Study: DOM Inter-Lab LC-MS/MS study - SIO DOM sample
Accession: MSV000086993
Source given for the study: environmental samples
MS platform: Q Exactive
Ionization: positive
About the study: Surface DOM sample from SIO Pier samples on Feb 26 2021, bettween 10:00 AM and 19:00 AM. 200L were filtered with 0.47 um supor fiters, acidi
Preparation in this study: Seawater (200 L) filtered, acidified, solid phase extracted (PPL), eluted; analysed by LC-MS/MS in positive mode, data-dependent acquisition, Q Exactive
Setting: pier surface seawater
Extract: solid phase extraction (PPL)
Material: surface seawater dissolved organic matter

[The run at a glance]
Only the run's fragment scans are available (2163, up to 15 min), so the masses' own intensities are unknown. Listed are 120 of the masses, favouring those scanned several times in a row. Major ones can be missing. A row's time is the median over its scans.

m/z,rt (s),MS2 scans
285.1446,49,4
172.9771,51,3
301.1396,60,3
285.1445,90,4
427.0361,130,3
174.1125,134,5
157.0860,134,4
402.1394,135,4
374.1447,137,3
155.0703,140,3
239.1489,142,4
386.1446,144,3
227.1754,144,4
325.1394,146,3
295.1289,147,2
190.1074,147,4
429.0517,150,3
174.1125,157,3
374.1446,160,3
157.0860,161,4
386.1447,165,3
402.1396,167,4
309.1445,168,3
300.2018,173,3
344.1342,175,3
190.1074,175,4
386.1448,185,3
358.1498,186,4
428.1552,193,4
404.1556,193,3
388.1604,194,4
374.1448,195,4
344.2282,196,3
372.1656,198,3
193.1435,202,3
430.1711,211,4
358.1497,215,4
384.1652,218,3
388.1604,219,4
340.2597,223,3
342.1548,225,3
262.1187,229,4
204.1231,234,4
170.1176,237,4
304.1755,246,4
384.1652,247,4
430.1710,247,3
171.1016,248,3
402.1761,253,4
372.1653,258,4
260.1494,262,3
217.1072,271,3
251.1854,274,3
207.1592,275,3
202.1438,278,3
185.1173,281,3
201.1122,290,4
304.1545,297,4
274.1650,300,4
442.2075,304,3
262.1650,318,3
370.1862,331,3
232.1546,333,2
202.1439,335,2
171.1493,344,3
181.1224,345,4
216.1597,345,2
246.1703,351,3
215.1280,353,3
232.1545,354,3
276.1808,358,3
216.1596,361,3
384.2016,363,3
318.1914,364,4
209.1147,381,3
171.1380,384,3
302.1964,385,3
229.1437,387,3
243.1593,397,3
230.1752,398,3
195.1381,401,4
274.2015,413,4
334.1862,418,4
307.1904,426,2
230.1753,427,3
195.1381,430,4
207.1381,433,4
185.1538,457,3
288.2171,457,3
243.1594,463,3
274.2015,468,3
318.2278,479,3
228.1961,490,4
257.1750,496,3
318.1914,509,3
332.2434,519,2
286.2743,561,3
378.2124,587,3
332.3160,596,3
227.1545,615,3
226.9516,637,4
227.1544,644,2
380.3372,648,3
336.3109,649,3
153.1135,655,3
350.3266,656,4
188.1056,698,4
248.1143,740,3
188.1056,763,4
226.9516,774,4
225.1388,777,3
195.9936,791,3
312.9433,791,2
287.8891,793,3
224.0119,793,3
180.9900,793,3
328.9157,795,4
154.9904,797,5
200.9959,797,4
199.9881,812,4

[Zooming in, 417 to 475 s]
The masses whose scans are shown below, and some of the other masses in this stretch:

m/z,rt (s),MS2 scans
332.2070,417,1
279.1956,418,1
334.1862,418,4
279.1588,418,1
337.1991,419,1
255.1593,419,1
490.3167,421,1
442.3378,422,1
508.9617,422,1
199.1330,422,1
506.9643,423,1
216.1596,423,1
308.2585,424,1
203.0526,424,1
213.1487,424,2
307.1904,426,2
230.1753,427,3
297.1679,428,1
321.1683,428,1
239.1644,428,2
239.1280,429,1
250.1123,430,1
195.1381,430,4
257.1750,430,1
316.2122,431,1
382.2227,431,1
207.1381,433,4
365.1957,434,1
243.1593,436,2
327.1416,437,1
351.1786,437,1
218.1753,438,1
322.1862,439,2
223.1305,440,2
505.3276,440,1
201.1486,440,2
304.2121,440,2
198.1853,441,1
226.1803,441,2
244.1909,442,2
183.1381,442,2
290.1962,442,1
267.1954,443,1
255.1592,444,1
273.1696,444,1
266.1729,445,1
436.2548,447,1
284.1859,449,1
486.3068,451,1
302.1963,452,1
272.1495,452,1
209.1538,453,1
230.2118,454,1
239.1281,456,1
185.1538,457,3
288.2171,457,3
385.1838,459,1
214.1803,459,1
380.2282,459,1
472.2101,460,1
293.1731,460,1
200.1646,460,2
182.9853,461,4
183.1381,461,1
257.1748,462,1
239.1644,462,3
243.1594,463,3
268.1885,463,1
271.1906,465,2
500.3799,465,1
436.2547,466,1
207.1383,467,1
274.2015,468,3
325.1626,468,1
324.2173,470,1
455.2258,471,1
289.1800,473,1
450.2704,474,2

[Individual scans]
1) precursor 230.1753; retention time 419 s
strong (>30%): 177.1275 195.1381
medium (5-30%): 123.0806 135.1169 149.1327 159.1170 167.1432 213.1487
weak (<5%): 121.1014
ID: Ion C12H24NO3+, likely [M+NH4]+ of C12H20O3; structure open. Estimated probability 0.94. Class: Lactones.
Peak formulas, by exact mass: 121.1014: C9H13+; 123.0806: C8H11O+; 135.1169: C10H15+; 149.1327: C11H17+; 159.1170: C12H15+; 167.1432: C11H19O+ (loss of CH5NO2); 177.1275: C12H17O+ (loss of 2 H2O + NH3); 195.1381: C12H19O2+ (loss of H2O + NH3); 213.1487: C12H21O3+ (loss of NH3)

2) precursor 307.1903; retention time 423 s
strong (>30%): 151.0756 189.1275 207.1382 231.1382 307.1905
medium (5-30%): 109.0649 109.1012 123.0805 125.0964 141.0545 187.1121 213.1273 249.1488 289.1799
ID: The ion is C18H27O4+. Estimated probability 0.98.
Peak formulas, by exact mass: 109.0649: C7H9O+ (loss of C11H18O3); 109.1012: C8H13+ (loss of C10H14O4); 123.0805: C8H11O+ (loss of C10H16O3); 125.0964: C8H13O+ (loss of C10H14O3); 141.0545: C7H9O3+ (loss of C11H18O); 151.0756: C9H11O2+ (loss of C9H16O2); 187.1121: C13H15O+ (loss of C5H12O3); 189.1275: C13H17O+ (loss of C5H10O3); 207.1382: C13H19O2+ (loss of C5H8O2); 213.1273: C15H17O+; 231.1382: C15H19O2+ (loss of C3H8O2); 249.1488: C15H21O3+ (loss of C3H6O); 289.1799: C18H25O3+ (loss of H2O); 307.1905: C18H27O4+ (precursor)

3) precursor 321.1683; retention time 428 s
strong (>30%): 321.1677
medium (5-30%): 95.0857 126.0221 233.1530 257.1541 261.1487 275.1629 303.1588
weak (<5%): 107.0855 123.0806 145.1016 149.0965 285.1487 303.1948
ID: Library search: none. Formula: undetermined. Mass differences fit H2O to 303.1588, CH2O2 to 275.1629. Small ions: 149.0965 C10H13O+, 145.1016 C11H13+, 123.0806 C8H11O+, 107.0855 C8H11+, 95.0857 C7H11+.

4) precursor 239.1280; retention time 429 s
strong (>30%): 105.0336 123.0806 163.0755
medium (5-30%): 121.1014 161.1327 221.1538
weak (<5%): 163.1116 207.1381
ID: Ion C13H19O4+, likely [M+H]+ of C13H18O4; structure open. Estimated probability 0.94.
Peak formulas, by exact mass: 105.0336: C7H5O+ (loss of C6H14O3); 121.1014: C9H13+ (loss of C4H6O4); 123.0806: C8H11O+ (loss of C5H8O3); 161.1327: C12H17+ (loss of CH2O4); 163.0755: C10H11O2+ (loss of C3H8O2); 163.1116: C11H15O+ (loss of C2H4O3)

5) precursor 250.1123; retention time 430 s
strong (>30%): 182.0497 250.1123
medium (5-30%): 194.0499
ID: [M+H]+ of C11H15N5S; best candidate, uncertain: N-(3-methylbut-2-enyl)-2-methylsulfanyl-7H-purin-6-amine, CSc1nc(NCC=C(C)C)c2[nH]cnc2n1. Estimated probability 0.61.
Peak formulas, by exact mass: 182.0497: C6H8N5S+ (loss of C5H8); 194.0499: C7H8N5S+ (loss of C4H8); 250.1123: C11H16N5S+ (precursor)
Structure candidates for C11H15N5S [M+H]+, most likely first: N-(3-methylbut-2-enyl)-2-methylsulfanyl-7H-purin-6-amine, CSc1nc(NCC=C(C)C)c2[nH]cnc2n1, p=61%; none of these, p=39%

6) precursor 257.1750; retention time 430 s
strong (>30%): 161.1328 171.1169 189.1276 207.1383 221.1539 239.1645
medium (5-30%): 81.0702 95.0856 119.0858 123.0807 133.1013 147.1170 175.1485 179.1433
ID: The ion is C14H25O4+. Estimated probability 1.00.
Peak formulas, by exact mass: 81.0702: C6H9+ (loss of C8H16O4); 95.0856: C7H11+ (loss of C7H14O4); 119.0858: C9H11+; 123.0807: C8H11O+ (loss of C6H14O3); 133.1013: C10H13+; 147.1170: C11H15+; 161.1328: C12H17+; 171.1169: C13H15+; 175.1485: C13H19+; 179.1433: C12H19O+ (loss of C2H6O3); 189.1276: C13H17O+; 207.1383: C13H19O2+; 221.1539: C14H21O2+ (loss of 2 H2O); 239.1645: C14H23O3+ (loss of H2O)

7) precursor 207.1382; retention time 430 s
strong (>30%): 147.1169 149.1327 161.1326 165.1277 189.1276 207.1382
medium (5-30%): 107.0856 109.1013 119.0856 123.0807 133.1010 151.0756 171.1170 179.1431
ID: The ion is C13H19O2+. Estimated probability 0.99.
Peak formulas, by exact mass: 107.0856: C8H11+ (loss of C5H8O2); 109.1013: C8H13+ (loss of C5H6O2); 119.0856: C9H11+ (loss of C4H8O2); 123.0807: C8H11O+ (loss of C5H8O); 133.1010: C10H13+ (loss of C3H6O2); 147.1169: C11H15+ (loss of C2H4O2); 149.1327: C11H17+ (loss of C2H2O2); 151.0756: C9H11O2+ (loss of C4H8); 161.1326: C12H17+ (loss of CH2O2); 165.1277: C11H17O+ (loss of C2H2O); 171.1170: C13H15+ (loss of 2 H2O); 179.1431: C12H19O+ (loss of CO); 189.1276: C13H17O+ (loss of H2O); 207.1382: C13H19O2+ (precursor)

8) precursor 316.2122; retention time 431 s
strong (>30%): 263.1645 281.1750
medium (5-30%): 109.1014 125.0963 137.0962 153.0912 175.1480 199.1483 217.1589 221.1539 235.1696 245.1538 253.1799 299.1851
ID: Ion C16H30NO5+, likely [M+NH4]+ of C16H26O5; structure open. Estimated probability 0.92.
Peak formulas, by exact mass: 109.1014: C8H13+; 125.0963: C8H13O+ (loss of C8H17NO4); 137.0962: C9H13O+ (loss of C7H17NO4); 153.0912: C9H13O2+ (loss of C7H17NO3); 175.1480: C13H19+; 199.1483: C15H19+; 217.1589: C15H21O+; 221.1539: C14H21O2+; 235.1696: C15H23O2+; 245.1538: C16H21O2+; 253.1799: C15H25O3+ (loss of CH5NO2); 263.1645: C16H23O3+ (loss of 2 H2O + NH3); 281.1750: C16H25O4+ (loss of H2O + NH3); 299.1851: C16H27O5+ (loss of NH3)

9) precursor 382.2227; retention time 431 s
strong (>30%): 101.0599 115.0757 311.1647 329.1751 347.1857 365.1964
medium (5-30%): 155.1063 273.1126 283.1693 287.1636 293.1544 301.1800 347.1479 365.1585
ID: Ion C20H32NO6+, likely [M+NH4]+ of C20H28O6; structure open. Estimated probability 0.99.
Peak formulas, by exact mass: 101.0599: C5H9O2+; 115.0757: C6H11O2+; 155.1063: C9H15O2+; 283.1693: C19H23O2+; 287.1636: C18H23O3+; 293.1544: C20H21O2+; 301.1800: C19H25O3+; 311.1647: C20H23O3+; 329.1751: C20H25O4+ (loss of 2 H2O + NH3); 347.1857: C20H27O5+ (loss of H2O + NH3); 365.1964: C20H29O6+ (loss of NH3)
Structure candidates for C20H28O6 [M+NH4]+, most likely first: Amarolide, CC1CC(O)C(=O)C2(C)C1CC1OC(=O)CC3C(C)C(=O)C(O)C2C13C, p=7%; Penioxalicin, C=C1CC2OC(=O)C(C)C2C(C)(CC(=O)O)C1CCC(C)=C(C)C(=O)O, p=5%; none of these, p=88%

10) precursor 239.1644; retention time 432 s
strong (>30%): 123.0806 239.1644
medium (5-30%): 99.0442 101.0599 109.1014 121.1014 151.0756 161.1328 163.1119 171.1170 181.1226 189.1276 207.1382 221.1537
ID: The ion is C14H23O3+. Estimated probability 1.00.
Peak formulas, by exact mass: 99.0442: C5H7O2+ (loss of C9H16O); 101.0599: C5H9O2+ (loss of C9H14O); 109.1014: C8H13+ (loss of C6H10O3); 121.1014: C9H13+ (loss of C5H10O3); 123.0806: C8H11O+ (loss of C6H12O2); 151.0756: C9H11O2+ (loss of C5H12O); 161.1328: C12H17+ (loss of C2H6O3); 163.1119: C11H15O+ (loss of C3H8O2); 171.1170: C13H15+; 181.1226: C11H17O2+ (loss of C3H6O); 189.1276: C13H17O+; 207.1382: C13H19O2+ (loss of CH4O); 221.1537: C14H21O2+ (loss of H2O); 239.1644: C14H23O3+ (precursor)

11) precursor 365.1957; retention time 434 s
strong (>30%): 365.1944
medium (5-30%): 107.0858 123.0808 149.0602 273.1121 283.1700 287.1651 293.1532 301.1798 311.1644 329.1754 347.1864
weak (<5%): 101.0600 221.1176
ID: Appears at about the same time as scan 9, and together they fit one molecule, C20H28O6, as [M+NH4]+ there and [M+H]+ here. So this ion is probably C20H29O6+.
Peak formulas, by exact mass: 101.0600: C5H9O2+; 107.0858: C8H11+; 123.0808: C8H11O+; 149.0602: C9H9O2+; 221.1176: C13H17O3+ (loss of C7H12O3); 283.1700: C19H23O2+; 287.1651: C18H23O3+ (loss of C2H6O3); 293.1532: C20H21O2+; 301.1798: C19H25O3+ (loss of CH2O2 + H2O); 311.1644: C20H23O3+ (loss of 3 H2O); 329.1754: C20H25O4+ (loss of 2 H2O); 347.1864: C20H27O5+ (loss of H2O); 365.1944: C20H29O6+ (precursor)

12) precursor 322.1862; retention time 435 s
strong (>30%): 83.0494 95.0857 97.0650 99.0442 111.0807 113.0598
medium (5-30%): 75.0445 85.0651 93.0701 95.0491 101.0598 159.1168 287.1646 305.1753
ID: Best ion formula, uncertain: C14H28NO7+. Estimated probability 0.75.
Peak formulas, by exact mass: 75.0445: C3H7O2+; 83.0494: C5H7O+; 85.0651: C5H9O+; 93.0701: C7H9+; 95.0491: C6H7O+; 95.0857: C7H11+; 97.0650: C6H9O+; 99.0442: C5H7O2+; 101.0598: C5H9O2+; 111.0807: C7H11O+; 113.0598: C6H9O2+; 159.1168: C12H15+

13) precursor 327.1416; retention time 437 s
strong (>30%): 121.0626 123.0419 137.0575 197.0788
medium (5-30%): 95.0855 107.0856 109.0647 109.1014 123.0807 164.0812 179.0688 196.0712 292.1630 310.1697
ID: Ion C14H24NaO7+, likely [M+Na]+ of C14H24O7; structure open. Estimated probability 0.74.
Peak formulas, by exact mass: 95.0855: C7H11+; 107.0856: C8H11+; 109.0647: C7H9O+; 109.1014: C8H13+; 121.0626: C6H10NaO+; 123.0419: C5H8NaO2+; 123.0807: C8H11O+; 137.0575: C6H10NaO2+ (loss of C8H14O5); 179.0688: C8H12NaO3+ (loss of C6H12O4); 197.0788: C8H14NaO4+ (loss of C6H10O3)

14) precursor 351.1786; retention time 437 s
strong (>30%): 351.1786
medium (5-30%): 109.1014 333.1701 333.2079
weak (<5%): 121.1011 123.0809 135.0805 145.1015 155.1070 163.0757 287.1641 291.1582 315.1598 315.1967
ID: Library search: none. Formula: undetermined. Mass differences fit C2H4O2 to 291.1582. Small ions: 155.1070 C9H15O2+, 145.1015 C11H13+, 135.0805 C9H11O+, 123.0809 C8H11O+, 121.1011 C9H13+, 109.1014 C8H13+.

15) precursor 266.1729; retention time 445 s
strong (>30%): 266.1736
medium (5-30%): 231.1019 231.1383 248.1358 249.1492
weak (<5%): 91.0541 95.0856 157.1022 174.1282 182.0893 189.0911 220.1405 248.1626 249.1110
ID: The ion is C13H25NNaO3+. This ion alone may not settle the call.

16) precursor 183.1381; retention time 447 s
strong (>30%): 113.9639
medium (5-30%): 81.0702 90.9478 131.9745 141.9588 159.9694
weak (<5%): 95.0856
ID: Ion C11H19O2+, likely [M+H]+ of C11H18O2; structure open. Much of the strong signal is not assigned to this ion.

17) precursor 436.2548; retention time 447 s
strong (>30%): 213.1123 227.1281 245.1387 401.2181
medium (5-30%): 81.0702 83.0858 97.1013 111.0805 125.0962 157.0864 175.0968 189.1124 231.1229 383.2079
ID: Best ion formula, uncertain: C20H38NO9+.
Peak formulas, by exact mass: 81.0702: C6H9+; 83.0858: C6H11+; 97.1013: C7H13+; 111.0805: C7H11O+; 125.0962: C8H13O+; 157.0864: C8H13O3+; 175.0968: C8H15O4+; 189.1124: C9H17O4+; 213.1123: C11H17O4+; 227.1281: C12H19O4+; 231.1229: C11H19O5+; 245.1387: C12H21O5+ (loss of C8H17NO4); 383.2079: C20H31O7+ (loss of 2 H2O + NH3); 401.2181: C20H33O8+ (loss of H2O + NH3)

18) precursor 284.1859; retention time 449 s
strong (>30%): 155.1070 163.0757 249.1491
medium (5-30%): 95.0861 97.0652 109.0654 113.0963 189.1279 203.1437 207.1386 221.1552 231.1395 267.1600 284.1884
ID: The ion is C15H26NO4+. This scan alone may not settle the call. Estimated probability 0.95.
Peak formulas, by exact mass: 95.0861: C7H11+ (loss of C8H15NO4); 97.0652: C6H9O+ (loss of C9H17NO3); 109.0654: C7H9O+ (loss of C8H17NO3); 113.0963: C7H13O+ (loss of C8H13NO3); 155.1070: C9H15O2+ (loss of C6H11NO2); 189.1279: C13H17O+; 203.1437: C14H19O+; 207.1386: C13H19O2+ (loss of C2H7NO2); 249.1491: C15H21O3+ (loss of H2O + NH3); 267.1600: C15H23O4+ (loss of NH3); 284.1884: C15H26NO4+ (precursor)

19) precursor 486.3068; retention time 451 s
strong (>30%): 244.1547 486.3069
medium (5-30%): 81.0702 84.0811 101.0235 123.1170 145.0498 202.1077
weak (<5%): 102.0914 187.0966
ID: Best ion formula, uncertain: C25H44NO8+. Estimated probability 0.73.
Peak formulas, by exact mass: 81.0702: C6H9+; 84.0811: C5H10N+; 101.0235: C4H5O3+; 102.0914: C5H12NO+; 123.1170: C9H15+; 145.0498: C6H9O4+; 187.0966: C9H15O4+; 202.1077: C9H16NO4+; 244.1547: C12H22NO4+; 486.3069: C25H44NO8+ (precursor)
Structure candidates for C25H43NO8 [M+H]+, most likely first: CC(C)OC(=O)CCC(=O)OCCN1C(C)(C)CC(OC(=O)CCC(=O)OC(C)C)CC1(C)C (in silico), p=11%; none of these, p=89%

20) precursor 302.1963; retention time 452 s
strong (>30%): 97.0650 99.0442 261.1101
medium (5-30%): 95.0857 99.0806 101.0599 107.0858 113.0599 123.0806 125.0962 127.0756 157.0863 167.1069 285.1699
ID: Ion C15H28NO5+, likely [M+NH4]+ of C15H24O5; structure open. Estimated probability 0.87.
Peak formulas, by exact mass: 95.0857: C7H11+; 97.0650: C6H9O+; 99.0442: C5H7O2+; 99.0806: C6H11O+; 101.0599: C5H9O2+; 107.0858: C8H11+ (loss of C7H17NO5); 113.0599: C6H9O2+ (loss of C9H19NO3); 123.0806: C8H11O+ (loss of C7H17NO4); 125.0962: C8H13O+ (loss of C7H15NO4); 127.0756: C7H11O2+ (loss of C8H17NO3); 157.0863: C8H13O3+ (loss of C7H15NO2); 167.1069: C10H15O2+ (loss of C5H13NO3); 285.1699: C15H25O5+ (loss of NH3)

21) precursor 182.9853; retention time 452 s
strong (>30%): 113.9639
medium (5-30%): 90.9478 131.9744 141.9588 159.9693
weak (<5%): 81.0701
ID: Likely inorganic or metal-containing ion. Estimated probability 0.80.

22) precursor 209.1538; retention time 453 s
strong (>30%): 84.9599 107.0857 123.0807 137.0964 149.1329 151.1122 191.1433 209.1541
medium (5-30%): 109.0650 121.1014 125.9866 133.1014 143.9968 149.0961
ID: The ion is C13H21O2+. Estimated probability 1.00.
Peak formulas, by exact mass: 107.0857: C8H11+ (loss of C5H10O2); 109.0650: C7H9O+ (loss of C6H12O); 121.1014: C9H13+ (loss of C4H8O2); 123.0807: C8H11O+ (loss of C5H10O); 133.1014: C10H13+ (loss of C3H8O2); 137.0964: C9H13O+ (loss of C4H8O); 149.0961: C10H13O+ (loss of C3H8O); 149.1329: C11H17+ (loss of C2H4O2); 151.1122: C10H15O+ (loss of C3H6O); 191.1433: C13H19O+ (loss of H2O); 209.1541: C13H21O2+ (precursor)

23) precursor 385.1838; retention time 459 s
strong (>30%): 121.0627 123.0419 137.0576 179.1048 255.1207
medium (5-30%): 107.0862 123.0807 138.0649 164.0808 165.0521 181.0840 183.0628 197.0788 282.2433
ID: Ion C17H30NaO8+, likely [M+Na]+ of C17H30O8; structure open. This ion alone may not settle the call. Estimated probability 0.86.
Peak formulas, by exact mass: 107.0862: C8H11+; 121.0627: C6H10NaO+; 123.0419: C5H8NaO2+; 123.0807: C8H11O+; 137.0576: C6H10NaO2+; 165.0521: C7H10NaO3+; 179.1048: C9H16NaO2+; 181.0840: C8H14NaO3+; 183.0628: C7H12NaO4+; 197.0788: C8H14NaO4+ (loss of C9H16O4); 255.1207: C11H20NaO5+ (loss of C6H10O3)

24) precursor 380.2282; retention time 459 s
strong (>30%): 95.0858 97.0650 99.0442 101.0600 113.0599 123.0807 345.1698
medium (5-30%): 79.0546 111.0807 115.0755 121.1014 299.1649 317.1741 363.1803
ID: Comes out with scan 23, and together they fit one molecule, C17H30O8, as [M+Na]+ there and [M+NH4]+ here. So this ion is probably C17H34NO8+.
Peak formulas, by exact mass: 79.0546: C6H7+; 95.0858: C7H11+; 97.0650: C6H9O+; 99.0442: C5H7O2+; 101.0600: C5H9O2+; 111.0807: C7H11O+; 113.0599: C6H9O2+; 115.0755: C6H11O2+; 121.1014: C9H13+; 123.0807: C8H11O+

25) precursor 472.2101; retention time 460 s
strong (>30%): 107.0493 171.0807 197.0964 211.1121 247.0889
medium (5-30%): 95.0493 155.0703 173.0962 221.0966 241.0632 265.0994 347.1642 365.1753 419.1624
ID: Best ion formula, uncertain: C23H35ClNO7+. Estimated probability 0.65.
Peak formulas, by exact mass: 95.0493: C6H7O+; 107.0493: C7H7O+; 155.0703: C8H11O3+; 171.0807: C12H11O+; 173.0962: C12H13O+; 197.0964: C14H13O+; 211.1121: C15H15O+; 221.0966: C16H13O+; 241.0632: C12H14ClO3+; 247.0889: C15H16ClO+; 265.0994: C15H18ClO2+; 347.1642: C20H26ClNO2+•; 365.1753: C20H28ClNO3+•; 419.1624: C23H28ClO5+ (loss of 2 H2O + NH3)

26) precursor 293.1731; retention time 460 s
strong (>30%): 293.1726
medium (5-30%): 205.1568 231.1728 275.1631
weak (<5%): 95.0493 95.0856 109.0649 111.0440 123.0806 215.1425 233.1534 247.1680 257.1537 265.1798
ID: Ion C15H26NaO4+, likely [M+Na]+ of C15H26O4; structure open. Estimated probability 0.78.
Peak formulas, by exact mass: 95.0493: C6H7O+ (loss of C9H19NaO3); 95.0856: C7H11+ (loss of C8H15NaO4); 109.0649: C7H9O+ (loss of C8H17NaO3); 111.0440: C6H7O2+ (loss of C9H19NaO2); 123.0806: C8H11O+ (loss of C7H15NaO3); 205.1568: C12H22NaO+ (loss of C3H4O3); 215.1425: C15H19O+; 231.1728: C14H24NaO+ (loss of CH2O3); 233.1534: C15H21O2+; 247.1680: C14H24NaO2+ (loss of CH2O2); 275.1631: C15H24NaO3+ (loss of H2O); 293.1726: C15H26NaO4+ (precursor)

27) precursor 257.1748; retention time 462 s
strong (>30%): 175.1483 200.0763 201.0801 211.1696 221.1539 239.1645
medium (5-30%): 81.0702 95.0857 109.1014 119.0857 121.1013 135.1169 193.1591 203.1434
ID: Ion C14H25O4+, likely [M+H]+ of C14H24O4; structure open. Estimated probability 0.89.
Peak formulas, by exact mass: 81.0702: C6H9+ (loss of C8H16O4); 95.0857: C7H11+ (loss of C7H14O4); 109.1014: C8H13+ (loss of C6H12O4); 119.0857: C9H11+; 121.1013: C9H13+ (loss of C5H12O4); 135.1169: C10H15+ (loss of C4H10O4); 175.1483: C13H19+; 193.1591: C13H21O+ (loss of CH2O2 + H2O); 203.1434: C14H19O+ (loss of 3 H2O); 211.1696: C13H23O2+ (loss of CH2O2); 221.1539: C14H21O2+ (loss of 2 H2O); 239.1645: C14H23O3+ (loss of H2O)

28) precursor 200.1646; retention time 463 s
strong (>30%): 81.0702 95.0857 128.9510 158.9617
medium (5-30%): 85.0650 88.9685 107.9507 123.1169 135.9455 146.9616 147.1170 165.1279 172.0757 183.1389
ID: Best ion formula, uncertain: C11H22NO2+. Much of the strong signal is not assigned to this ion.

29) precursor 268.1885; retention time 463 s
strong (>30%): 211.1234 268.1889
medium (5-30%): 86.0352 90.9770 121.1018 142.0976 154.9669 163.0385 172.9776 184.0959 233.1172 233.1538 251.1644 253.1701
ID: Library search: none. Formula: undetermined.

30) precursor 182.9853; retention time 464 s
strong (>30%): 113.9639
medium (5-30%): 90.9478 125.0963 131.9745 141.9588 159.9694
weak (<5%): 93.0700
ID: Likely inorganic or metal-containing ion. Estimated probability 0.80.

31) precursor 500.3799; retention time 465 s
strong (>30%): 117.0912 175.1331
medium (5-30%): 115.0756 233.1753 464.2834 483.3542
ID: Likely PPG (8), CC(O)COC(C)COC(C)COC(C)COC(C)COC(C)COC(C)COC(C)CO (C24H50O9, [M+NH4]+). Estimated probability 0.76. Class: Organooxygen compounds.
Peak formulas, by exact mass: 115.0756: C6H11O2+; 117.0912: C6H13O2+; 175.1331: C9H19O3+; 233.1753: C12H25O4+; 483.3542: C24H51O9+ (loss of NH3)
Structure candidates for C24H50O9 [M+NH4]+, most likely first: PPG (8), CC(O)COC(C)COC(C)COC(C)COC(C)COC(C)COC(C)COC(C)CO, p=76%; OCCCOCCCOCCCOCCCOCCCOCCCOCCCOCCCO, p=5%; CC(O)COC(C)COC(C)COC(C)COCC(C)OCC(C)OCC(C)OCC(C)O, p=4%; none of these, p=15%

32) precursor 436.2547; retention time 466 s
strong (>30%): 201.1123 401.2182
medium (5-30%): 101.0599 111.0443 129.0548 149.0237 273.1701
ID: [M+NH4]+ of C20H34O9; probably (AA-BD)2 linear, O=C(O)CCCCC(=O)OCCCCOC(=O)CCCCC(=O)OCCCCO or a near isomer. Estimated probability 0.72.
Peak formulas, by exact mass: 101.0599: C5H9O2+; 111.0443: C6H7O2+; 129.0548: C6H9O3+; 149.0237: C8H5O3+; 201.1123: C10H17O4+; 273.1701: C14H25O5+ (loss of C6H13NO4); 401.2182: C20H33O8+ (loss of H2O + NH3)
Structure candidates for C20H34O9 [M+NH4]+, most likely first: (AA-BD)2 linear, O=C(O)CCCCC(=O)OCCCCOC(=O)CCCCC(=O)OCCCCO, p=11%; O=C(O)CCCCC(=O)OCCCCOCCCCOC(=O)CCCCC(=O)O (in silico), p=3%; none of these, p=86%

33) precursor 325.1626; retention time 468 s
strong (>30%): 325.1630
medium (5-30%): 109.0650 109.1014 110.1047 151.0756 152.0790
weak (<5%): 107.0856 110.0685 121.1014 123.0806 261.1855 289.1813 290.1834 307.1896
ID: Best ion formula, uncertain: C15H26NaO6+. This ion alone may not settle the call. Estimated probability 0.82.
Peak formulas, by exact mass: 107.0856: C8H11+; 109.0650: C7H9O+; 109.1014: C8H13+; 121.1014: C9H13+; 123.0806: C8H11O+; 151.0756: C9H11O2+; 325.1630: C15H26NaO6+ (precursor)

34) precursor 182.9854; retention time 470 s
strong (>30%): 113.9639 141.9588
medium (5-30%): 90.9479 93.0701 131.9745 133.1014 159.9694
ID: Likely inorganic or metal-containing ion. Estimated probability 0.80.

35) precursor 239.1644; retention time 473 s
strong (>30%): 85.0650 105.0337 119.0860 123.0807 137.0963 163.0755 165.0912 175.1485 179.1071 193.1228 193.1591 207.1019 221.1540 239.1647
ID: Ion C14H23O3+, likely [M+H]+ of C14H22O3; structure open. Estimated probability 0.72.
Peak formulas, by exact mass: 85.0650: C5H9O+ (loss of C9H14O2); 105.0337: C7H5O+; 119.0860: C9H11+ (loss of C5H12O3); 123.0807: C8H11O+ (loss of C6H12O2); 137.0963: C9H13O+ (loss of C5H10O2); 165.0912: C10H13O2+ (loss of C4H10O); 175.1485: C13H19+ (loss of CH2O2 + H2O); 179.1071: C11H15O2+ (loss of C3H8O); 193.1228: C12H17O2+ (loss of C2H6O); 193.1591: C13H21O+ (loss of CH2O2); 221.1540: C14H21O2+ (loss of H2O); 239.1647: C14H23O3+ (precursor)

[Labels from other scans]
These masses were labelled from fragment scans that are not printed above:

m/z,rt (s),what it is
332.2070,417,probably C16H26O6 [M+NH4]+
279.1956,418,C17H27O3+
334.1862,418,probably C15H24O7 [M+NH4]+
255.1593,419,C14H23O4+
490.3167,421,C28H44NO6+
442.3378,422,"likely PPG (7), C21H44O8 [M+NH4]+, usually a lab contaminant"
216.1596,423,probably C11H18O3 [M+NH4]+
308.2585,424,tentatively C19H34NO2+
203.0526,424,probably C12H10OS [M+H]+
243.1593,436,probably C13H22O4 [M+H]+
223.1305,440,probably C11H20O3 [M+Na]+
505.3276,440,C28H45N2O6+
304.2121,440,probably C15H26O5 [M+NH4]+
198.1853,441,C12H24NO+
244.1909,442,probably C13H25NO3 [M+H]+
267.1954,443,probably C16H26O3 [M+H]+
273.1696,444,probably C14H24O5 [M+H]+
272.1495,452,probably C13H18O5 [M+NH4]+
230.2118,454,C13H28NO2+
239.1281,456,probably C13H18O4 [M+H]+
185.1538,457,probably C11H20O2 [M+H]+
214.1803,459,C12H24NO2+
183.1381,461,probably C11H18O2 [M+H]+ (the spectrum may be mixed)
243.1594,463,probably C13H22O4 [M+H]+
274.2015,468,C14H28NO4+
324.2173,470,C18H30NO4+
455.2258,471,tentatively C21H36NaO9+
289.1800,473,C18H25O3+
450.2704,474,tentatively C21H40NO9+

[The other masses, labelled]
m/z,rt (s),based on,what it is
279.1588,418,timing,probably [M+H-2H2O]+ of the molecule that gives 332.2070 (C16H26O6)
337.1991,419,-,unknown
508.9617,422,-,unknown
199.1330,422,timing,probably [M+H]+ of the molecule that gives 216.1596 (C11H18O3)
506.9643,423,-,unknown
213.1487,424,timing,probably [M+H]+ of the molecule that gives 230.1753 (C12H20O3)
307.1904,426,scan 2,C18H27O4+
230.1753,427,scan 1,probably C12H20O3 [M+NH4]+
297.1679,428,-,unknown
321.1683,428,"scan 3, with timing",probably [M+Na]+ of the molecule that gives 316.2122 (C16H26O5)
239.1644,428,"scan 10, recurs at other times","C14H23O3+ (perhaps background, or a peak's tail)"
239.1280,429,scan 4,probably C13H18O4 [M+H]+
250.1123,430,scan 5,"tentatively N-(3-methylbut-2-enyl)-2-methylsulfanyl-7H-purin-6-amine, C11H15N5S [M+H]+"
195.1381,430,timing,probably [M+H-H2O]+ of the molecule that gives 230.1753 (C12H20O3)
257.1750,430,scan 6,C14H25O4+
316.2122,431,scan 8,probably C16H26O5 [M+NH4]+
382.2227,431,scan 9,probably C20H28O6 [M+NH4]+
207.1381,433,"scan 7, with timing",probably [M+H-2H2O]+ of the molecule that gives 243.1593 (C13H22O4)
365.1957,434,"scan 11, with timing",probably [M+H]+ of the molecule that gives 382.2227 (C20H28O6)
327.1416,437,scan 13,probably C14H24O7 [M+Na]+
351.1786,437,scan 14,unknown
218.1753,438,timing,probably [M+NH4]+ of the molecule that gives 223.1305 (C11H20O3)
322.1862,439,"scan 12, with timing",probably [M+NH4]+ of the molecule that gives 327.1416 (C14H24O7)
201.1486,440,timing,probably [M+H]+ of the molecule that gives 223.1305 (C11H20O3)
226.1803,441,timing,probably [M+H-H2O]+ of the molecule that gives 244.1909 (C13H25NO3)
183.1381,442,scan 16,probably C11H18O2 [M+H]+ (the spectrum may be mixed)
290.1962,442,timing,probably [M+NH4]+ of the molecule that gives 273.1696 (C14H24O5)
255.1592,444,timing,probably [M+H-H2O]+ of the molecule that gives 273.1696 (C14H24O5)
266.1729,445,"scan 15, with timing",probably [M+Na]+ of the molecule that gives 244.1909 (C13H25NO3)
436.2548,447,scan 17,tentatively C20H38NO9+
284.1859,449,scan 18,probably C15H26NO4+
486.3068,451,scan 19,tentatively C25H44NO8+
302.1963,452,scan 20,probably C15H24O5 [M+NH4]+
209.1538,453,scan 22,C13H21O2+
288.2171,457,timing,probably [M+NH4]+ of the molecule that gives 293.1731 (C15H26O4)
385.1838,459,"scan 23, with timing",probably [M+Na]+ of the molecule that gives 380.2282 (C17H30O8)
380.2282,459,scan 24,probably C17H30O8 [M+NH4]+
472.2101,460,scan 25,tentatively C23H35ClNO7+
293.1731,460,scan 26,probably C15H26O4 [M+Na]+
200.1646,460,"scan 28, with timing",probably [M+NH4]+ of the molecule that gives 183.1381 (C11H18O2)
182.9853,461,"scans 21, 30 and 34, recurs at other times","probably an inorganic or metal-containing ion (perhaps background, or a peak's tail)"
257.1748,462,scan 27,probably C14H24O4 [M+H]+
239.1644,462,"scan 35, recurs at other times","probably C14H22O3 [M+H]+ (perhaps background, or a peak's tail)"
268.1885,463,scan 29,unknown
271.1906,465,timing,probably [M+H]+ of the molecule that gives 293.1731 (C15H26O4)
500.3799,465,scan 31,"likely PPG (8), C24H50O9 [M+NH4]+, usually a lab contaminant"
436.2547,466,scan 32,"likely (AA-BD)2 linear or an isomer, C20H34O9 [M+NH4]+, usually a lab contaminant"
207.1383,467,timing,probably [M+H-2H2O]+ of the molecule that gives 243.1594 (C13H22O4)
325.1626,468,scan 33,tentatively C15H26NaO6+

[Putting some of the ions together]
- At 417 s, 2 masses probably come from one molecule, C16H26O6: 332.2070 [M+NH4]+ and 279.1588 [M+H-2H2O]+.
- At 423 s, 2 masses probably come from one molecule, C11H18O3: 216.1596 [M+NH4]+ and 199.1330 [M+H]+.
- At 427 s, 3 masses probably come from one molecule, C12H20O3: 230.1753 [M+NH4]+, 213.1487 [M+H]+ and 195.1381 [M+H-H2O]+.
- At 431 s, 2 masses probably come from one molecule, C16H26O5: 316.2122 [M+NH4]+ and 321.1683 [M+Na]+.
- At 431 s, 2 masses probably come from one molecule, C20H28O6: 382.2227 [M+NH4]+ and 365.1957 [M+H]+.
- At 436 s, 2 masses probably come from one molecule, C13H22O4: 243.1593 [M+H]+ and 207.1381 [M+H-2H2O]+.
- At 437 s, 2 masses probably come from one molecule, C14H24O7: 327.1416 [M+Na]+ and 322.1862 [M+NH4]+.
- At 440 s, 3 masses probably come from one molecule, C11H20O3: 223.1305 [M+Na]+, 201.1486 [M+H]+ and 218.1753 [M+NH4]+.
- At 442 s, 3 masses probably come from one molecule, C13H25NO3: 244.1909 [M+H]+, 266.1729 [M+Na]+ and 226.1803 [M+H-H2O]+.
- At 444 s, 3 masses probably come from one molecule, C14H24O5: 273.1696 [M+H]+, 290.1962 [M+NH4]+ and 255.1592 [M+H-H2O]+.
- At 459 s, 2 masses probably come from one molecule, C17H30O8: 380.2282 [M+NH4]+ and 385.1838 [M+Na]+.
- At 460 s, 3 masses probably come from one molecule, C15H26O4: 293.1731 [M+Na]+, 271.1906 [M+H]+ and 288.2171 [M+NH4]+.
- At 461 s, 2 masses probably come from one molecule, C11H18O2: 183.1381 [M+H]+ and 200.1646 [M+NH4]+.
- At 463 s, 2 masses probably come from one molecule, C13H22O4: 243.1594 [M+H]+ and 207.1383 [M+H-2H2O]+.